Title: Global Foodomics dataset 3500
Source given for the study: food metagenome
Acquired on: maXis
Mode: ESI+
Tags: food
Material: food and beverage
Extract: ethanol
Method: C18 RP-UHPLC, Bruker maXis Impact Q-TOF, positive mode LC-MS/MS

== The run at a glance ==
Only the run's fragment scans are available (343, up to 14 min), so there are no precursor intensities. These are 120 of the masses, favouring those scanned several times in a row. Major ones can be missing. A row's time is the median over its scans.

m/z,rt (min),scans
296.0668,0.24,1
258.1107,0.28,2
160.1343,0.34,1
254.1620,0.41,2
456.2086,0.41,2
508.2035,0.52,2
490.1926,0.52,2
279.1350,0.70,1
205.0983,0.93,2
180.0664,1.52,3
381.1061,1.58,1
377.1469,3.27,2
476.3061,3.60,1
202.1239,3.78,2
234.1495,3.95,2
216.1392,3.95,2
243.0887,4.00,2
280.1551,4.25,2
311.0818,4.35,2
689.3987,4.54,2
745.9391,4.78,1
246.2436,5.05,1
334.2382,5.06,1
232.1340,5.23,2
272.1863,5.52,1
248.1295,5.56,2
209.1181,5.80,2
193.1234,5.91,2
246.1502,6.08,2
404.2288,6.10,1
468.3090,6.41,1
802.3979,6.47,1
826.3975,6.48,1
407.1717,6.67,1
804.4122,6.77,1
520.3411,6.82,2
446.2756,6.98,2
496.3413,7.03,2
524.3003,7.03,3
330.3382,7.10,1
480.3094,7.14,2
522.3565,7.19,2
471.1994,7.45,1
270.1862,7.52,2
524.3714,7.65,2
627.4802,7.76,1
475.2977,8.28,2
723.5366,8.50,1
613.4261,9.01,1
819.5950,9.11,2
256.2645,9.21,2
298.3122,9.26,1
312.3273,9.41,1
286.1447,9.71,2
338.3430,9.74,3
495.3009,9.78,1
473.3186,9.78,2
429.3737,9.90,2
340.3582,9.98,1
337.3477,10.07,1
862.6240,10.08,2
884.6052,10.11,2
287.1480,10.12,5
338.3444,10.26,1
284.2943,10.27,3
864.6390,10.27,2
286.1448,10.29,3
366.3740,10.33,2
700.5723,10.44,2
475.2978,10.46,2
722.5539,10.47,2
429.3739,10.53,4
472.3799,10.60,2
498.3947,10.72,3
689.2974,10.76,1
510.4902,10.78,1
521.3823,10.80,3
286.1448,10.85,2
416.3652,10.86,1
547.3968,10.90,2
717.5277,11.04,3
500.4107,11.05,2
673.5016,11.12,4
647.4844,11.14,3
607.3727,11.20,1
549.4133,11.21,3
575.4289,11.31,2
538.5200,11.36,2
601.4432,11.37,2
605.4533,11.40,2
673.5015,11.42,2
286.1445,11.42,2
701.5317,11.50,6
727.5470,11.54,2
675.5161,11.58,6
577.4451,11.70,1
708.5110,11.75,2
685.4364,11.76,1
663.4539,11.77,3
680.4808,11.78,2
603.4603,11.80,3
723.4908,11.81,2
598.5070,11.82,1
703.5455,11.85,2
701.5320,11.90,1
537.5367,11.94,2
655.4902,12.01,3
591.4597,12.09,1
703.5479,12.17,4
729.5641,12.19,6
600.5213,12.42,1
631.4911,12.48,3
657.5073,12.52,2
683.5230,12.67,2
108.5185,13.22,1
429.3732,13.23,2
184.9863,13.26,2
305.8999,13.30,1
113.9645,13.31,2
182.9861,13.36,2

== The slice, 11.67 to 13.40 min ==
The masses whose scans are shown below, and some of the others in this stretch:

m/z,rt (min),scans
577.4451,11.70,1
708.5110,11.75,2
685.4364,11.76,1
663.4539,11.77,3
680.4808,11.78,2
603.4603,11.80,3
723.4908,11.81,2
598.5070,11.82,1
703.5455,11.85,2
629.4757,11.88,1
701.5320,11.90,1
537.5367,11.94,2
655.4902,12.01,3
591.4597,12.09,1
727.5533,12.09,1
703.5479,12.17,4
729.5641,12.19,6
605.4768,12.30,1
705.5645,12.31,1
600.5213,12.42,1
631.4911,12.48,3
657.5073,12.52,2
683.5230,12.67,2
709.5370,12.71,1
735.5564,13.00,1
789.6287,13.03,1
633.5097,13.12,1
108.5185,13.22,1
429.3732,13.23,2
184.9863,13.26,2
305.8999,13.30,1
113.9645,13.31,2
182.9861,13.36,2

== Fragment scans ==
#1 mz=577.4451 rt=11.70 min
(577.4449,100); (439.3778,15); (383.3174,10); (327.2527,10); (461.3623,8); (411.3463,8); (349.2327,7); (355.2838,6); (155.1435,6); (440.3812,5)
Best ion formula, uncertain: C33H62NaO6+.
Assigned peaks: 577.4449 C33H62NaO6+ (precursor); 461.3623 C27H50NaO4+; 439.3778 C25H52NaO4+; 411.3463 C23H48NaO4+; 383.3174 C23H43O4+; 355.2838 C19H40NaO4+; 327.2527 C17H36NaO4+; 155.1435 C10H19O+

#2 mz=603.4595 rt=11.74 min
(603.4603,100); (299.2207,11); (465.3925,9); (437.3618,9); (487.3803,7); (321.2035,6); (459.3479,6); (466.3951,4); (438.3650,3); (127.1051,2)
Best ion formula, uncertain: C35H64NaO6+.
Assigned peaks: 603.4603 C35H64NaO6+ (precursor); 487.3803 C29H52NaO4+; 465.3925 C27H54NaO4+; 459.3479 C27H48NaO4+; 437.3618 C25H50NaO4+; 299.2207 C15H32NaO4+

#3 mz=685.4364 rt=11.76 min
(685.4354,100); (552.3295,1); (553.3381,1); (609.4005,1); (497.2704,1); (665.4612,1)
Best ion formula, uncertain: C42H63NaO4P+. Another ion of the same compound would help confirm this.

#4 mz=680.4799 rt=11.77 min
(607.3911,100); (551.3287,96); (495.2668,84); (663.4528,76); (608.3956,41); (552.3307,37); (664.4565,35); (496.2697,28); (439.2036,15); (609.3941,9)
Best ion formula, uncertain: C42H67NO4P+. A better scan would help confirm this.

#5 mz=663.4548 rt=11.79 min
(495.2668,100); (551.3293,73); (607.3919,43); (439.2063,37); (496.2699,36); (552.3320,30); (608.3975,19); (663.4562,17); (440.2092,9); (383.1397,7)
C42H63O4P, seen as [M+H]+. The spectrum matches Tris(2,4-di-tert-butylphenyl)phosphate, CC(C)(C)c1ccc(OP(=O)(Oc2ccc(C(C)(C)C)cc2C(C)(C)C)Oc2ccc(C(C)(C)C)cc2C(C)(C)C)c(C(C)(C)C)c1 (MSI level 2). Class: Organic acids and derivatives > Organic phosphoric acids and derivatives.
Assigned peaks: 663.4562 C42H64O4P+ (precursor); 607.3919 C38H56O4P+ (C4H8 lost); 551.3293 C34H48O4P+; 495.2668 C30H40O4P+; 439.2063 C26H32O4P+

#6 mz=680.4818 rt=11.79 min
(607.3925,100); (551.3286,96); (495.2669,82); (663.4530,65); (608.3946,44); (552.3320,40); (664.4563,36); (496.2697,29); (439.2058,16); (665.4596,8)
Comes out with scan 5, and together they fit one molecule, C42H63O4P, as [M+H]+ there and [M+NH4]+ here. Likely Tris(2,4-di-tert-butylphenyl)phosphate, CC(C)(C)c1ccc(OP(=O)(Oc2ccc(C(C)(C)C)cc2C(C)(C)C)Oc2ccc(C(C)(C)C)cc2C(C)(C)C)c(C(C)(C)C)c1 (C42H63O4P, [M+NH4]+). Likely class: Organic phosphoric acids and derivatives.
Possible structures for C42H63O4P [M+NH4]+ (probability): Tris(2,4-di-tert-butylphenyl)phosphate, CC(C)(C)c1ccc(OP(=O)(Oc2ccc(C(C)(C)C)cc2C(C)(C)C)Oc2ccc(C(C)(C)C)cc2C(C)(C)C)c(C(C)(C)C)c1: 0.80; not listed: 0.20
Assigned peaks: 607.3925 C38H56O4P+ (C4H11N lost); 551.3286 C34H48O4P+; 495.2669 C30H40O4P+; 439.2058 C26H32O4P+

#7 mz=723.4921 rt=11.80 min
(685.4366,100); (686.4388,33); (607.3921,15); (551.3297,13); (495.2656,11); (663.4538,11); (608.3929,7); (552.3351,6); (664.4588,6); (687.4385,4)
Best ion formula, uncertain: C39H73NaO8P+. A better scan would help confirm this. Some main peaks are unassigned, so the spectrum may be mixed.

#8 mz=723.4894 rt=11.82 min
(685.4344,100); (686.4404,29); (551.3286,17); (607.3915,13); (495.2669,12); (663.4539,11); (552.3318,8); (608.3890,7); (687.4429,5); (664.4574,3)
Best ion formula, uncertain: C39H71NaO8P+. The selected precursor is its M+2 isotope peak.

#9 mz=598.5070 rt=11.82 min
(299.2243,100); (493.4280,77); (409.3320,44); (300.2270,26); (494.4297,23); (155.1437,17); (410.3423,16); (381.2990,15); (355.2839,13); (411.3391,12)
Best ion formula, uncertain: C35H68NO6+.
Assigned peaks: 493.4280 C31H57O4+; 409.3320 C25H45O4+; 299.2243 C17H31O4+; 155.1437 C10H19O+

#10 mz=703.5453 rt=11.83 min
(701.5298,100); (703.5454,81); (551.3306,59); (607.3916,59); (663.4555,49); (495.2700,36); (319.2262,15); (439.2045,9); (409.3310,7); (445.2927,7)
Best ion formula, uncertain: C41H74NaO7+. The selected precursor is its M+2 isotope peak.

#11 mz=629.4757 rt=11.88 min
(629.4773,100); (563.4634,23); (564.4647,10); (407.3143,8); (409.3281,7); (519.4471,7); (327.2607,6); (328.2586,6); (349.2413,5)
Best ion formula, uncertain: C37H66NaO6+. A better scan would help confirm this.

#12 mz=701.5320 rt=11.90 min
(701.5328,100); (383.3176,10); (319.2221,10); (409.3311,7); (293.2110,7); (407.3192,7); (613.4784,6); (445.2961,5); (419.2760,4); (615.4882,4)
Best ion formula, uncertain: C41H74NaO7+.
Assigned peaks: 701.5328 C41H74NaO7+ (precursor); 445.2961 C25H42NaO5+; 409.3311 C23H46NaO4+; 407.3192 C25H43O4+; 383.3176 C23H43O4+; 293.2110 C16H30NaO3+

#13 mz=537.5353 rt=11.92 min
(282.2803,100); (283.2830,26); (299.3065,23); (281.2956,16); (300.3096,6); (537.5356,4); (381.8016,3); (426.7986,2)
[M+H]+ of C34H68N2O2; a weak lead is N-[2-(hexadecanoylamino)ethyl]hexadecanamide, CCCCCCCCCCCCCCCC(=O)NCCNC(=O)CCCCCCCCCCCCCCC or something close to it. Likely class: Fatty Acyls.
Assigned peaks: 537.5356 C34H69N2O2+ (precursor); 299.3065 C18H39N2O+; 282.2803 C18H36NO+; 281.2956 C18H37N2+

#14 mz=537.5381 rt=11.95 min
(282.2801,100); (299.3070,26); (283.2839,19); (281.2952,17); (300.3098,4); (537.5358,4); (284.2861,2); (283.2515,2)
[M+H]+ of C34H68N2O2; a weak lead is N-[2-(hexadecanoylamino)ethyl]hexadecanamide, CCCCCCCCCCCCCCCC(=O)NCCNC(=O)CCCCCCCCCCCCCCC or something close to it. Likely class: Fatty Acyls.
Assigned peaks: 537.5358 C34H69N2O2+ (precursor); 299.3070 C18H39N2O+; 282.2801 C18H36NO+; 281.2952 C18H37N2+

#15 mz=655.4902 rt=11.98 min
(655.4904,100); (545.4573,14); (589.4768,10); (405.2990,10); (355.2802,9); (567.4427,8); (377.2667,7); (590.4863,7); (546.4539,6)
Likely formula C39H68O6 ([M+Na]+, ion C39H68NaO6+). Likely class: Glycerolipids. A better scan would help confirm this.
Assigned peaks: 655.4904 C39H68NaO6+ (precursor); 405.2990 C23H42NaO4+; 377.2667 C21H38NaO4+

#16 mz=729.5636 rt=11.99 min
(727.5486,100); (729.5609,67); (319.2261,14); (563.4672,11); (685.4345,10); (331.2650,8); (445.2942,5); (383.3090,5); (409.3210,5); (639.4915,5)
Candidate ion formulas, none certain: C40H77N2O9+, score 0.23.

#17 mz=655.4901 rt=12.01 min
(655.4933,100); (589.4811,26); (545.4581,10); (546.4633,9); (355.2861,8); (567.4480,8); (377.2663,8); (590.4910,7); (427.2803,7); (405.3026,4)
Likely formula C39H68O6 ([M+Na]+, ion C39H68NaO6+). Likely class: Glycerolipids.
Assigned peaks: 655.4933 C39H68NaO6+ (precursor); 589.4811 C35H66NaO5+ (C4H2O lost); 405.3026 C25H41O4+; 355.2861 C21H39O4+

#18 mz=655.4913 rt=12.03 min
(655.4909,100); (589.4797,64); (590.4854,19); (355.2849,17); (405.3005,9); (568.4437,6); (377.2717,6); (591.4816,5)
Best ion formula, uncertain: C39H68NaO6+. A better scan would help confirm this.

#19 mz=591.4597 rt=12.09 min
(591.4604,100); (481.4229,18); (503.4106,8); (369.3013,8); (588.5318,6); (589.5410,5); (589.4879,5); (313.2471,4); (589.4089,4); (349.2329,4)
Best ion formula, uncertain: C34H64NaO6+.
Assigned peaks: 591.4604 C34H64NaO6+ (precursor); 481.4229 C28H58NaO4+

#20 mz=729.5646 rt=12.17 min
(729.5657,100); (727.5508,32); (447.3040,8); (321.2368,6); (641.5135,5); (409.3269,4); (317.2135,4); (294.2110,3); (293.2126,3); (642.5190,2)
Best ion formula, uncertain: C43H78NaO7+. A better scan would help confirm this.

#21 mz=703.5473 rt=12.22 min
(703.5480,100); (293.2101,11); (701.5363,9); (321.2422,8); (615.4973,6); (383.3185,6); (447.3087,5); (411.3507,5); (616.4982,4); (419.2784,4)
Best ion formula, uncertain: C41H76NaO7+.
Assigned peaks: 703.5480 C41H76NaO7+ (precursor); 615.4973 C37H68NaO5+ (C4H8O2 lost); 447.3087 C25H44NaO5+; 419.2784 C23H40NaO5+; 411.3507 C25H47O4+; 383.3185 C23H43O4+; 321.2422 C18H34NaO3+; 293.2101 C16H30NaO3+

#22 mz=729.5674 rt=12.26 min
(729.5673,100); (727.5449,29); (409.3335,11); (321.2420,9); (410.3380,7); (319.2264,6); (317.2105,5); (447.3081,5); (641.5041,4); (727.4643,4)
Best ion formula, uncertain: C43H78NaO7+. A better scan would help confirm this.

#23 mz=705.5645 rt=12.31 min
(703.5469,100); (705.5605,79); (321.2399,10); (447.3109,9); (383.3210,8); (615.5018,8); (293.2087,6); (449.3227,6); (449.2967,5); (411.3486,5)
Candidate ion formulas, none certain: C38H77N2O9+, score 0.28.

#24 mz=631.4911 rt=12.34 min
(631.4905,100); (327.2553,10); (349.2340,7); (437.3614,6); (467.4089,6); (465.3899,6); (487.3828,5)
Best ion formula, uncertain: C37H68NaO6+.
Assigned peaks: 631.4905 C37H68NaO6+ (precursor); 467.4089 C27H56NaO4+; 437.3614 C25H50NaO4+; 327.2553 C19H35O4+

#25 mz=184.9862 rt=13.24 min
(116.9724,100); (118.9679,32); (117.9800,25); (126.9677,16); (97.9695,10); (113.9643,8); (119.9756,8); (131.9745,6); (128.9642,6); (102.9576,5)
Reads as inorganic or metal-containing ion.

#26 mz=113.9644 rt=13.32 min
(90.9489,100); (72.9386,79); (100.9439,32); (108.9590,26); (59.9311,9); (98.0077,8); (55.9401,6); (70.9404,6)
Reads as inorganic or metal-containing ion.

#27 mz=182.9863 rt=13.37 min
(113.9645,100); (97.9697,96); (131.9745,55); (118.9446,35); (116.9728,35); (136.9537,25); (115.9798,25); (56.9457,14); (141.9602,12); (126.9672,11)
Reads as inorganic or metal-containing ion.

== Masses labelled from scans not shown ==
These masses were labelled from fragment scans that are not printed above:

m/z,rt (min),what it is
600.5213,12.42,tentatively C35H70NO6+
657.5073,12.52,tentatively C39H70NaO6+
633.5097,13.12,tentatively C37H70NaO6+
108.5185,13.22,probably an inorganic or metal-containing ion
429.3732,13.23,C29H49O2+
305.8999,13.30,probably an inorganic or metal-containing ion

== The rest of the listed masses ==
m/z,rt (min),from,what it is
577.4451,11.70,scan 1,tentatively C33H62NaO6+
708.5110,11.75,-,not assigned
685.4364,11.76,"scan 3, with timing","probably [M+Na]+ of the molecule that gives 663.4539 (putatively Tris(2,4-di-tert-butylphenyl)phosphate), usually a lab contaminant"
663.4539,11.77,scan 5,"putatively Tris(2,4-di-tert-butylphenyl)phosphate, C42H63O4P [M+H]+, usually a lab contaminant"
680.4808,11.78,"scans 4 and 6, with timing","probably [M+NH4]+ of the molecule that gives 663.4539 (putatively Tris(2,4-di-tert-butylphenyl)phosphate), usually a lab contaminant"
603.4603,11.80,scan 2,tentatively C35H64NaO6+
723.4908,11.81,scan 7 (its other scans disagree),tentatively C39H73NaO8P+ (the spectrum may be mixed)
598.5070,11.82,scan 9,tentatively C35H68NO6+
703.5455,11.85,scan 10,perhaps an isotope peak of C41H74NaO7+
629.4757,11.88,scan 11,tentatively C37H66NaO6+
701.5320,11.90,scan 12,tentatively C41H74NaO7+
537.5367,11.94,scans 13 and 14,"tentatively N-[2-(hexadecanoylamino)ethyl]hexadecanamide or an isomer, C34H68N2O2 [M+H]+, usually a lab contaminant"
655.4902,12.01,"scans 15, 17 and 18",probably C39H68O6 [M+Na]+
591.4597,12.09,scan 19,tentatively C34H64NaO6+
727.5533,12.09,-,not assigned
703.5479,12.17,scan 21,tentatively C41H76NaO7+
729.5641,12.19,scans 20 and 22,tentatively C43H78NaO7+
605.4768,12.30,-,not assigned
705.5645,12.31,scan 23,not assigned
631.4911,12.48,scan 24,tentatively C37H68NaO6+
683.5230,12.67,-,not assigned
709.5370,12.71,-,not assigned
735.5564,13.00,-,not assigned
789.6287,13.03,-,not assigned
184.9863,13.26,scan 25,probably an inorganic or metal-containing ion
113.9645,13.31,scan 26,probably an inorganic or metal-containing ion
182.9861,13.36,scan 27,probably an inorganic or metal-containing ion

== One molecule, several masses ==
- At 11.77 min, 3 masses probably come from one molecule, putatively Tris(2,4-di-tert-butylphenyl)phosphate (C42H63O4P), usually a lab contaminant: 663.4539 [M+H]+, 685.4364 [M+Na]+ and 680.4808 [M+NH4]+.